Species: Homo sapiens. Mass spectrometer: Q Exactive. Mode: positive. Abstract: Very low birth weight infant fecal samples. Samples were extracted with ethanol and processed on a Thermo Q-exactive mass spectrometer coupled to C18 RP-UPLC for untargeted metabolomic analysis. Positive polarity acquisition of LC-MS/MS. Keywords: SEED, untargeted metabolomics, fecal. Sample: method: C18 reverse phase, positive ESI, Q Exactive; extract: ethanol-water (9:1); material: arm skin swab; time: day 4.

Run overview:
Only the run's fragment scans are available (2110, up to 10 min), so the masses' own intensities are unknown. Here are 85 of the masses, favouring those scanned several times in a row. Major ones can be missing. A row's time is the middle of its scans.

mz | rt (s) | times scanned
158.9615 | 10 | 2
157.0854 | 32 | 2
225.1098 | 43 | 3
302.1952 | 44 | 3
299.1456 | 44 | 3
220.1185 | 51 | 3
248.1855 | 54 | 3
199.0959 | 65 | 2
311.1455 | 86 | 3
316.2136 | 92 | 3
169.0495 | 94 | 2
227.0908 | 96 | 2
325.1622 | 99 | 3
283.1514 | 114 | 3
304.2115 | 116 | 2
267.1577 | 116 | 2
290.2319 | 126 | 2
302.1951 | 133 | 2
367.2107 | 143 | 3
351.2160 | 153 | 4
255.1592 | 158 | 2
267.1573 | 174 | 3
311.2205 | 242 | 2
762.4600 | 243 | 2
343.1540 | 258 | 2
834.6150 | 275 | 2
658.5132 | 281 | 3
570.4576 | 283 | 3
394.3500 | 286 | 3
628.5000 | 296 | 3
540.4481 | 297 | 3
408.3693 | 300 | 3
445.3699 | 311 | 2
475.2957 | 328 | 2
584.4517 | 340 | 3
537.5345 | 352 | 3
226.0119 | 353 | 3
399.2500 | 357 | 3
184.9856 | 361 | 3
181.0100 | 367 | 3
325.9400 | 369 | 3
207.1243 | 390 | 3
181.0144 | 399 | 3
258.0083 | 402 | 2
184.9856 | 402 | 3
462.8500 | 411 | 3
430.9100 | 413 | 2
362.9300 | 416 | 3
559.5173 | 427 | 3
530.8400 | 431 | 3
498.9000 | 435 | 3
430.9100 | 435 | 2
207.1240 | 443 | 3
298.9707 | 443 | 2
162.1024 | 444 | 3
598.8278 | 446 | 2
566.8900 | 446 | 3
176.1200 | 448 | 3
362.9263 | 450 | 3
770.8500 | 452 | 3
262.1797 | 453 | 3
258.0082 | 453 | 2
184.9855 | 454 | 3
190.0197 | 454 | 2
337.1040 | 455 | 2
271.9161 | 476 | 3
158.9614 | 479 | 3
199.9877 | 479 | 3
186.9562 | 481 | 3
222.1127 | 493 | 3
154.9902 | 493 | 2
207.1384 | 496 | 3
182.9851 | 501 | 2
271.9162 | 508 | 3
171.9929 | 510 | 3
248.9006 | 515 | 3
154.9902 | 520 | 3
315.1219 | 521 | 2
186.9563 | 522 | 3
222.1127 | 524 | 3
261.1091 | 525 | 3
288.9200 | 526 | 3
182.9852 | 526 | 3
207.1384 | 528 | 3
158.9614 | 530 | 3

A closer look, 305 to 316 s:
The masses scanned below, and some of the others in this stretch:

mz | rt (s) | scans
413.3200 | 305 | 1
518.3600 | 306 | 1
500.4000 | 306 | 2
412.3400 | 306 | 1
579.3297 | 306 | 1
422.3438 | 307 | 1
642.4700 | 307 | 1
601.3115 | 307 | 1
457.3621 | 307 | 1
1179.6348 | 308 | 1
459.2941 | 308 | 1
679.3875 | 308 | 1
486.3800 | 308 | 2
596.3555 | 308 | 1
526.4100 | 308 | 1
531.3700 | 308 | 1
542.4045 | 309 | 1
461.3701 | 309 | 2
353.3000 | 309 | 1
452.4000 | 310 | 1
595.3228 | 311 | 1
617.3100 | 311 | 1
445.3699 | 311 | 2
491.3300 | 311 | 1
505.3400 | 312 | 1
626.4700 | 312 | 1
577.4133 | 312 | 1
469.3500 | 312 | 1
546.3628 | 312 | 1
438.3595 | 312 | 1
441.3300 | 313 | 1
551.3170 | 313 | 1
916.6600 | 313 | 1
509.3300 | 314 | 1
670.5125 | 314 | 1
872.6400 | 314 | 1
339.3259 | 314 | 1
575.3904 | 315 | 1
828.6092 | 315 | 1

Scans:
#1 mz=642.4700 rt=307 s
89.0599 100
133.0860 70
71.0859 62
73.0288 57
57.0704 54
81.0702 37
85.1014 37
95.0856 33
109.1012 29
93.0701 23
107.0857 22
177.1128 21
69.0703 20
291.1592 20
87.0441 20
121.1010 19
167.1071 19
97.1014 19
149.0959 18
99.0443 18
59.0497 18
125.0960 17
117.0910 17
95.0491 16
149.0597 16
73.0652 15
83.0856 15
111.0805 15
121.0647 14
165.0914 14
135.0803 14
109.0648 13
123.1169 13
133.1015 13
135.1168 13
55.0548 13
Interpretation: Tentative composition C32H69NO9P+. This ion alone may not settle the call. (p = 0.74).
Fragment ions:
m/z 55.0548 C4H7+
m/z 57.0704 C4H9+
m/z 59.0497 C3H7O+
m/z 69.0703 C5H9+
m/z 71.0859 C5H11+
m/z 73.0288 C3H5O2+
m/z 73.0652 C4H9O+
m/z 81.0702 C6H9+
m/z 83.0856 C6H11+
m/z 85.1014 C6H13+
m/z 87.0441 C4H7O2+
m/z 93.0701 C7H9+
m/z 95.0491 C6H7O+
m/z 95.0856 C7H11+
m/z 97.1014 C7H13+
m/z 99.0443 C5H7O2+
m/z 107.0857 C8H11+
m/z 109.0648 C7H9O+
m/z 109.1012 C8H13+
m/z 111.0805 C7H11O+
m/z 117.0910 C6H13O2+
m/z 121.0647 C8H9O+
m/z 123.1169 C9H15+
m/z 133.1015 C10H13+
m/z 135.1168 C10H15+
m/z 149.0597 C9H9O2+
m/z 149.0959 C10H13O+
m/z 165.0914 C10H13O2+
m/z 167.1071 C10H15O2+
m/z 291.1592 C17H23O4+

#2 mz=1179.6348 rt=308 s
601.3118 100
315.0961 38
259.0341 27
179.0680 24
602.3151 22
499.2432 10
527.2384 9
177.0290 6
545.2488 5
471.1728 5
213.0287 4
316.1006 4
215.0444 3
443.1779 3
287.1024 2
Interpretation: Composition C56H102NaO20P2+; not identified further. This ion alone may not settle the call. Some main peaks are unassigned, so the spectrum may be mixed.

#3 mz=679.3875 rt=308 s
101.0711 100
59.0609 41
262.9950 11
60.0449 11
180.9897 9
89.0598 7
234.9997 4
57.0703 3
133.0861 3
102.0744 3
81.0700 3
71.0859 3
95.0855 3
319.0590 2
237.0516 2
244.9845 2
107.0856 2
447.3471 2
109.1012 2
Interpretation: By mass alone: 101.0711 C4H9N2O+, 89.0598 C4H9O2+, 60.0449 C2H6NO+, 59.0609 C2H7N2+.

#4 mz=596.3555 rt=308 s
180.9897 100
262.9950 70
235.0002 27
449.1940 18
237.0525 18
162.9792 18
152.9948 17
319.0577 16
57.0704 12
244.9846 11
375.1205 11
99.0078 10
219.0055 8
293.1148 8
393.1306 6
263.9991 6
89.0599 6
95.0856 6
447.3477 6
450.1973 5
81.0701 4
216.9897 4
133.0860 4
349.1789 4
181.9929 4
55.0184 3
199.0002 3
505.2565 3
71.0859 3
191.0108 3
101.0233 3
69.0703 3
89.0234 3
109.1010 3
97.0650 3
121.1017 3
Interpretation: Likely formula C28H51O10P ([M+NH4]+, ion C28H55NO10P+). (p = 0.79).
Candidates for C28H51O10P [M+NH4]+, with the chance of each:
CCCCOC(=O)CC(C(=O)OCCCC)P(=O)(OCCCC)C(CC(=O)OCCCC)C(=O)OCCCC (in silico): 16%
not listed: 84%
Fragment ions:
m/z 57.0704 C4H9+
m/z 81.0701 C6H9+
m/z 89.0599 C4H9O2+
m/z 95.0856 C7H11+
m/z 99.0078 C4H3O3+
m/z 152.9948 C3H6O5P+
m/z 162.9792 C4H4O5P+
m/z 180.9897 C4H6O6P+
m/z 216.9897 C7H6O6P+
m/z 219.0055 C7H8O6P+
m/z 235.0002 C7H8O7P+
m/z 237.0525 C8H14O6P+
m/z 244.9846 C8H6O7P+
m/z 262.9950 C8H8O8P+
m/z 293.1148 C12H22O6P+
m/z 319.0577 C12H16O8P+

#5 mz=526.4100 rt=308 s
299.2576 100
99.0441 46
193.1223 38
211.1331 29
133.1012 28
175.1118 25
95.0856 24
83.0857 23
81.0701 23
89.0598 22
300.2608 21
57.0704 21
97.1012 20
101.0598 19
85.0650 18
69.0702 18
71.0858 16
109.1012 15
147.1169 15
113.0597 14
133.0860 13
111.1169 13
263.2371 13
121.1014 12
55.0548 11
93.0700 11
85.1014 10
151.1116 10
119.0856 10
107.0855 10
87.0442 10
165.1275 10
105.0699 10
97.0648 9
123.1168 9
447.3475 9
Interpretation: Likely formula C30H52O6 ([M+NH4]+, ion C30H56NO6+). (p = 0.89).
Fragment ions:
m/z 55.0548 C4H7+
m/z 57.0704 C4H9+
m/z 69.0702 C5H9+
m/z 71.0858 C5H11+
m/z 81.0701 C6H9+
m/z 83.0857 C6H11+
m/z 85.0650 C5H9O+
m/z 85.1014 C6H13+
m/z 87.0442 C4H7O2+
m/z 93.0700 C7H9+
m/z 95.0856 C7H11+
m/z 97.0648 C6H9O+
m/z 97.1012 C7H13+
m/z 99.0441 C5H7O2+
m/z 101.0598 C5H9O2+
m/z 105.0699 C8H9+
m/z 107.0855 C8H11+
m/z 109.1012 C8H13+
m/z 111.1169 C8H15+
m/z 113.0597 C6H9O2+
m/z 119.0856 C9H11+
m/z 123.1168 C9H15+
m/z 133.1012 C10H13+
m/z 147.1169 C11H15+
m/z 151.1116 C10H15O+
m/z 165.1275 C11H17O+
m/z 175.1118 C12H15O+
m/z 193.1223 C12H17O2+
m/z 211.1331 C12H19O3+
m/z 263.2371 C18H31O+
m/z 299.2576 C18H35O3+
m/z 447.3475 C28H47O4+

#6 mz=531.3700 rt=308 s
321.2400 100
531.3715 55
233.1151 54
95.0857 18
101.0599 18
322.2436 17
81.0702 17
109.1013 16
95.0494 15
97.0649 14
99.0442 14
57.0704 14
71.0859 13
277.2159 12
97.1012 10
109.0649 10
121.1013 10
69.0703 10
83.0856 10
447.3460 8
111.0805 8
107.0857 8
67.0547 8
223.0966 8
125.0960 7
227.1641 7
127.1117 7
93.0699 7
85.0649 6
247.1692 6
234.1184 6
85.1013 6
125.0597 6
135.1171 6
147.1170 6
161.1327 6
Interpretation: By mass alone: 161.1327 C12H17+, 147.1170 C11H15+, 135.1171 C10H15+, 109.1013 C8H13+, 107.0857 C8H11+, 97.1012 C7H13+, 95.0857 C7H11+, 95.0494 C6H7O+, 93.0699 C7H9+, 85.1013 C6H13+, 83.0856 C6H11+, 81.0702 C6H9+, 71.0859 C5H11+, 69.0703 C5H9+, 67.0547 C5H7+, 57.0704 C4H9+.

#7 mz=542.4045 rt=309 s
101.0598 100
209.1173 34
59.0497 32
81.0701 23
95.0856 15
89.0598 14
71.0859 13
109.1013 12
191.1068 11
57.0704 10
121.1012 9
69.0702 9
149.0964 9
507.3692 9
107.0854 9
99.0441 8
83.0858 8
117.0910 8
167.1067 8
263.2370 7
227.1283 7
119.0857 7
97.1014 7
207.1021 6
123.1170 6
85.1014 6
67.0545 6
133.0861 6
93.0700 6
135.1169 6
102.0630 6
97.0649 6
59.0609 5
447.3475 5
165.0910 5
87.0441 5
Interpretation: Ranked ion formulas (unconfirmed): C30H56NO7+ 0.72. Under C30H56NO7+: fragment formulas: 507.3692 C30H51O6+, 447.3475 C28H47O4+, 263.2370 C18H31O+, 227.1283 C12H19O4+, 209.1173 C12H17O3+, 207.1021 C12H15O3+, 191.1068 C12H15O2+, 167.1067 C10H15O2+, 165.0910 C10H13O2+, 149.0964 C10H13O+, 135.1169 C10H15+, 123.1170 C9H15+, 119.0857 C9H11+, 117.0910 C6H13O2+, 109.1013 C8H13+, 107.0854 C8H11+, 101.0598 C5H9O2+, 99.0441 C5H7O2+, 97.1014 C7H13+, 97.0649 C6H9O+, 95.0856 C7H11+, 93.0700 C7H9+, 87.0441 C4H7O2+, 85.1014 C6H13+, 83.0858 C6H11+, 81.0701 C6H9+, 71.0859 C5H11+, 69.0702 C5H9+, 67.0545 C5H7+, 59.0497 C3H7O+, 57.0704 C4H9+.

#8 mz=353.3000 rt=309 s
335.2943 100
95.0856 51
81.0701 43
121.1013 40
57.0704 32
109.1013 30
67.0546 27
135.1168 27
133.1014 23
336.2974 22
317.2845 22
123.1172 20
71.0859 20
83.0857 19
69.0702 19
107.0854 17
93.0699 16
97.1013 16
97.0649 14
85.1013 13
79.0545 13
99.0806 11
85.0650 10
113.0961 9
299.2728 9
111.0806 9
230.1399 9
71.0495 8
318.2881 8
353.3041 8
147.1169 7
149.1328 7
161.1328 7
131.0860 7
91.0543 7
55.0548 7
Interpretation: By mass alone: 149.1328 C11H17+, 147.1169 C11H15+, 135.1168 C10H15+, 133.1014 C10H13+, 131.0860 C10H11+, 123.1172 C9H15+, 109.1013 C8H13+, 107.0854 C8H11+, 97.1013 C7H13+, 95.0856 C7H11+, 93.0699 C7H9+, 91.0543 C7H7+, 85.1013 C6H13+, 83.0857 C6H11+, 81.0701 C6H9+, 79.0545 C6H7+, 71.0859 C5H11+, 71.0495 C4H7O+, 69.0702 C5H9+, 67.0546 C5H7+, 57.0704 C4H9+, 55.0548 C4H7+.

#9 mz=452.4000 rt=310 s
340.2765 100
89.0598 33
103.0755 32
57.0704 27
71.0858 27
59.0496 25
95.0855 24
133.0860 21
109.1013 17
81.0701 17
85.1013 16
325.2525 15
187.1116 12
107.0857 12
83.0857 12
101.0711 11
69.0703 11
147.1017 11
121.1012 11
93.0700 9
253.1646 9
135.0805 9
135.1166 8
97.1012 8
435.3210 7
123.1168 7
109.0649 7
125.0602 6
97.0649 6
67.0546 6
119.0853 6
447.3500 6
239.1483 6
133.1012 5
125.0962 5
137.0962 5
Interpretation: By mass alone: 135.1166 C10H15+, 133.1012 C10H13+, 125.0602 C7H9O2+, 123.1168 C9H15+, 119.0853 C9H11+, 109.1013 C8H13+, 107.0857 C8H11+, 101.0711 C4H9N2O+, 97.1012 C7H13+, 95.0855 C7H11+, 93.0700 C7H9+, 89.0598 C4H9O2+, 85.1013 C6H13+, 83.0857 C6H11+, 81.0701 C6H9+, 71.0858 C5H11+, 69.0703 C5H9+, 67.0546 C5H7+, 59.0496 C3H7O+, 57.0704 C4H9+. Commonly read as 89.0598 (polyethylene glycol unit), though other structures fit.

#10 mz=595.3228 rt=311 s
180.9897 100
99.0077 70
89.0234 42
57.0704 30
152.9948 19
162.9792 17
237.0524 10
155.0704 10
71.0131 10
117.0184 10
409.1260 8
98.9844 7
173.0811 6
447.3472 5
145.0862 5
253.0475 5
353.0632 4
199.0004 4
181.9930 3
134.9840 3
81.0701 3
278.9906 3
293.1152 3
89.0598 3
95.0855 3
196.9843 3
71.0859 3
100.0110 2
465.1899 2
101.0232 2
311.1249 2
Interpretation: Tentative composition C28H52O11P+. (p = 0.65).
Fragment ions:
m/z 57.0704 C4H9+
m/z 71.0131 C3H3O2+
m/z 89.0234 C3H5O3+
m/z 98.9844 H4O4P+
m/z 99.0077 C4H3O3+
m/z 117.0184 C4H5O4+
m/z 145.0862 C7H13O3+
m/z 152.9948 C3H6O5P+
m/z 155.0704 C8H11O3+
m/z 162.9792 C4H4O5P+
m/z 173.0811 C8H13O4+
m/z 180.9897 C4H6O6P+
m/z 237.0524 C8H14O6P+
m/z 253.0475 C8H14O7P+
m/z 353.0632 C12H18O10P+
m/z 409.1260 C16H26O10P+ (loss of C12H26O)

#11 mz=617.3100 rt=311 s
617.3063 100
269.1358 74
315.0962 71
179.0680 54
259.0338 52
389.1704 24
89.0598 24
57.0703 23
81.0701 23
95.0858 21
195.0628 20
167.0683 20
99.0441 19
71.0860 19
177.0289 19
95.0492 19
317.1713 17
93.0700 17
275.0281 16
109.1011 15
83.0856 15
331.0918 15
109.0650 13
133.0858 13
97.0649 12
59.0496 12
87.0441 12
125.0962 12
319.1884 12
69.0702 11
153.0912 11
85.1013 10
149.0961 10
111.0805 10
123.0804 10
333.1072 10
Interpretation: By mass alone: 109.1011 C8H13+, 109.0650 C7H9O+, 95.0858 C7H11+, 93.0700 C7H9+, 89.0598 C4H9O2+, 87.0441 C4H7O2+, 85.1013 C6H13+, 83.0856 C6H11+, 81.0701 C6H9+, 71.0860 C5H11+, 69.0702 C5H9+, 59.0496 C3H7O+, 57.0703 C4H9+. Commonly read as 89.0598 (polyethylene glycol unit), though other structures fit.

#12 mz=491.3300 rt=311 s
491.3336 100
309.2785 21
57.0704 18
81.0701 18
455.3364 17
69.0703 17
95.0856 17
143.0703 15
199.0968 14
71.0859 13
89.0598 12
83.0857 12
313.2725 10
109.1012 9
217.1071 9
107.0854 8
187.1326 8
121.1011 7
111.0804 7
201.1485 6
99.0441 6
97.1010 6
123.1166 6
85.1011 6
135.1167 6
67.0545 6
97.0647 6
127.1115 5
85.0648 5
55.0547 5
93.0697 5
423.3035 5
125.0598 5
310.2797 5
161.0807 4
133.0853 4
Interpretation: By mass alone: 135.1167 C10H15+, 123.1166 C9H15+, 109.1012 C8H13+, 107.0854 C8H11+, 97.1010 C7H13+, 95.0856 C7H11+, 93.0697 C7H9+, 89.0598 C4H9O2+, 85.1011 C6H13+, 83.0857 C6H11+, 81.0701 C6H9+, 71.0859 C5H11+, 69.0703 C5H9+, 67.0545 C5H7+, 57.0704 C4H9+, 55.0547 C4H7+. Commonly read as 89.0598 (polyethylene glycol unit), though other structures fit.

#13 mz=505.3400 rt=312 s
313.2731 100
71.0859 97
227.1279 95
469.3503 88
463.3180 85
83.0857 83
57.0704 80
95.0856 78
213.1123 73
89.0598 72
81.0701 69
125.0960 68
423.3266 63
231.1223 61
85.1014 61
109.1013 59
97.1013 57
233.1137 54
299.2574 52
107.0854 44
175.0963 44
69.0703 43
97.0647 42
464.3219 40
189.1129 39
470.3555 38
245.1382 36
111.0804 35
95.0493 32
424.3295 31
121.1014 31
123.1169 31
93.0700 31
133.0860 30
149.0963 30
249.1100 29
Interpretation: By mass alone: 123.1169 C9H15+, 109.1013 C8H13+, 107.0854 C8H11+, 97.1013 C7H13+, 95.0856 C7H11+, 93.0700 C7H9+, 89.0598 C4H9O2+, 85.1014 C6H13+, 83.0857 C6H11+, 81.0701 C6H9+, 71.0859 C5H11+, 69.0703 C5H9+, 57.0704 C4H9+. Commonly read as 89.0598 (polyethylene glycol unit), though other structures fit.

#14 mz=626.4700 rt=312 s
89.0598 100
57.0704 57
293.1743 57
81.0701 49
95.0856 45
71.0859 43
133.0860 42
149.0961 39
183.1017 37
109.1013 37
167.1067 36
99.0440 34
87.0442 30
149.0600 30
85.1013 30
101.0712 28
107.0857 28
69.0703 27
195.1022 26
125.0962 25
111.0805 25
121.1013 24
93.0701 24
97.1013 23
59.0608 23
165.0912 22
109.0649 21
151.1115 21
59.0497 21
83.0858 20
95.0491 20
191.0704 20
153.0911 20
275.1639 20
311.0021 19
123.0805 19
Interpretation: By mass alone: 109.1013 C8H13+, 107.0857 C8H11+, 101.0712 C4H9N2O+, 97.1013 C7H13+, 95.0856 C7H11+, 93.0701 C7H9+, 89.0598 C4H9O2+, 87.0442 C4H7O2+, 85.1013 C6H13+, 83.0858 C6H11+, 81.0701 C6H9+, 71.0859 C5H11+, 69.0703 C5H9+, 59.0608 C2H7N2+, 59.0497 C3H7O+, 57.0704 C4H9+. Commonly read as 89.0598 (polyethylene glycol unit), though other structures fit.

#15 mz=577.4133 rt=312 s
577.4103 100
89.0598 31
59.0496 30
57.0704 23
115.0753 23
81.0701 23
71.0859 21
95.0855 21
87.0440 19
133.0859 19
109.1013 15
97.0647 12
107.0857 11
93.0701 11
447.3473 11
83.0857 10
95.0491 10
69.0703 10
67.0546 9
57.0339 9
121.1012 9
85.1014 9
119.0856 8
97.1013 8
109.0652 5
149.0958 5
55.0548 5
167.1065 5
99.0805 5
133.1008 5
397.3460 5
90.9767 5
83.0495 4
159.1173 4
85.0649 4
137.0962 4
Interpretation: By mass alone: 159.1173 C12H15+, 133.1008 C10H13+, 119.0856 C9H11+, 109.1013 C8H13+, 109.0652 C7H9O+, 107.0857 C8H11+, 97.1013 C7H13+, 95.0855 C7H11+, 93.0701 C7H9+, 89.0598 C4H9O2+, 87.0440 C4H7O2+, 85.1014 C6H13+, 83.0857 C6H11+, 83.0495 C5H7O+, 81.0701 C6H9+, 71.0859 C5H11+, 69.0703 C5H9+, 67.0546 C5H7+, 59.0496 C3H7O+, 57.0704 C4H9+, 57.0339 C3H5O+, 55.0548 C4H7+. Commonly read as 89.0598 (polyethylene glycol unit), though other structures fit.

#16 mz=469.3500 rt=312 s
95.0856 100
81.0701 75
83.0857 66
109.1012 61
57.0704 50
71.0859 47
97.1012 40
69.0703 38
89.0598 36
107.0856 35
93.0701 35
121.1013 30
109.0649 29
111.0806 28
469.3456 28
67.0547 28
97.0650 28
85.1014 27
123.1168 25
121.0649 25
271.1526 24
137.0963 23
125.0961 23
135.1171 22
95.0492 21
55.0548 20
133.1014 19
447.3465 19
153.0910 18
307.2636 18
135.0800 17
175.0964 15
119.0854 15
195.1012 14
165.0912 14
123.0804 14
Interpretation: Tentative composition C27H49O6+. A better scan would help confirm this. (p = 0.81).
Fragment ions:
m/z 55.0548 C4H7+
m/z 57.0704 C4H9+
m/z 67.0547 C5H7+
m/z 69.0703 C5H9+
m/z 71.0859 C5H11+
m/z 81.0701 C6H9+
m/z 83.0857 C6H11+
m/z 85.1014 C6H13+
m/z 93.0701 C7H9+
m/z 95.0492 C6H7O+
m/z 95.0856 C7H11+
m/z 97.0650 C6H9O+
m/z 97.1012 C7H13+
m/z 107.0856 C8H11+
m/z 109.0649 C7H9O+
m/z 109.1012 C8H13+
m/z 111.0806 C7H11O+
m/z 119.0854 C9H11+
m/z 121.0649 C8H9O+
m/z 123.1168 C9H15+
m/z 133.1014 C10H13+
m/z 135.1171 C10H15+
m/z 137.0963 C9H13O+
m/z 153.0910 C9H13O2+
m/z 165.0912 C10H13O2+
m/z 175.0964 C8H15O4+
m/z 195.1012 C11H15O3+
m/z 271.1526 C14H23O5+ (loss of C13H26O)
m/z 307.2636 C20H35O2+ (loss of C7H14O4)

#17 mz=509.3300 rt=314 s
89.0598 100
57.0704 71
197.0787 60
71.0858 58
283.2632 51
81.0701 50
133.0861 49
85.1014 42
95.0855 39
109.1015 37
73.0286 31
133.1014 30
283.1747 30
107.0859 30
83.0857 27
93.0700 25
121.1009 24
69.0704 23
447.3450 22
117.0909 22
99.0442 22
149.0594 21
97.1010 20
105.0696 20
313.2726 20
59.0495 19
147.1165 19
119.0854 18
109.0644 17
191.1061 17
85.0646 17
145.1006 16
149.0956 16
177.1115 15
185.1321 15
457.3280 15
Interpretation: By mass alone: 147.1165 C11H15+, 145.1006 C11H13+, 133.1014 C10H13+, 119.0854 C9H11+, 109.1015 C8H13+, 107.0859 C8H11+, 105.0696 C8H9+, 97.1010 C7H13+, 95.0855 C7H11+, 93.0700 C7H9+, 89.0598 C4H9O2+, 85.1014 C6H13+, 83.0857 C6H11+, 81.0701 C6H9+, 73.0286 C3H5O2+, 71.0858 C5H11+, 69.0704 C5H9+, 59.0495 C3H7O+, 57.0704 C4H9+. Commonly read as 89.0598 (polyethylene glycol unit), though other structures fit.

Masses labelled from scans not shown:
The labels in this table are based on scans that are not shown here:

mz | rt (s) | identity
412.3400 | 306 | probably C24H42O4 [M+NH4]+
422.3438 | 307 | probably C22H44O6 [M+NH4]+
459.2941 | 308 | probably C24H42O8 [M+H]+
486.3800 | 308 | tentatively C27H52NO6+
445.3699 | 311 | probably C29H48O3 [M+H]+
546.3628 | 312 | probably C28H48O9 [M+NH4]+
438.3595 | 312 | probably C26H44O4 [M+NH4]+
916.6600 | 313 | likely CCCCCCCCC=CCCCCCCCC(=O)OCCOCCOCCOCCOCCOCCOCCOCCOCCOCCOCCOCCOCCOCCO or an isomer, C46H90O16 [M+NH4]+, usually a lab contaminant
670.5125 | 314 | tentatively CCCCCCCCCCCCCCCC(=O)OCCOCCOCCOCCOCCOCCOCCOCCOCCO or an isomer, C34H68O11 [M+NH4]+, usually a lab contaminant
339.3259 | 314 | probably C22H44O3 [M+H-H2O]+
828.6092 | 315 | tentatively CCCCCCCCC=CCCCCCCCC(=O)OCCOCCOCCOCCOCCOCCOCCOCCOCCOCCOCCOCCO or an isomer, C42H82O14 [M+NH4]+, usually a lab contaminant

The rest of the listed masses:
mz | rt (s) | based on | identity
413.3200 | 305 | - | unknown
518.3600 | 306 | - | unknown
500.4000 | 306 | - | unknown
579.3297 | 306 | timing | probably [M+H]+ of the molecule that gives 596.3555 (C28H51O10P)
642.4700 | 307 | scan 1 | tentatively C32H69NO9P+
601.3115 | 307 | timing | probably [M+Na]+ of the molecule that gives 596.3555 (C28H51O10P)
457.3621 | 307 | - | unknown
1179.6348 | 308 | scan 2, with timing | probably [2M+Na]+ of the molecule that gives 596.3555 (C28H51O10P)
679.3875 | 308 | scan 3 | unknown
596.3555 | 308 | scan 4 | probably C28H51O10P [M+NH4]+
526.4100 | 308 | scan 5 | probably C30H52O6 [M+NH4]+
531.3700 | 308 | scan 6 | unknown
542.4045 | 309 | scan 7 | unknown
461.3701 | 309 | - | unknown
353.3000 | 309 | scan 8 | unknown
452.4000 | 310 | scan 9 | unknown
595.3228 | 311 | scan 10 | tentatively C28H52O11P+
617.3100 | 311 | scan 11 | unknown
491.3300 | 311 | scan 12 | unknown
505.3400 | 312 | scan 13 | unknown
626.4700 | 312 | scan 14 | unknown
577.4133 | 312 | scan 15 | unknown
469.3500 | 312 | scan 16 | tentatively C27H49O6+
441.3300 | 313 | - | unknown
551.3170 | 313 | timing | probably [M+Na]+ of the molecule that gives 546.3628 (C28H48O9)
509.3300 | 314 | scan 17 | unknown
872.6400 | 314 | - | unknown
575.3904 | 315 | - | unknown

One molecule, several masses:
- At 308 s, 4 masses probably come from one molecule, C28H51O10P: 596.3555 [M+NH4]+, 579.3297 [M+H]+, 601.3115 [M+Na]+ and 1179.6348 [2M+Na]+.
- At 312 s, 2 masses probably come from one molecule, C28H48O9: 546.3628 [M+NH4]+ and 551.3170 [M+Na]+.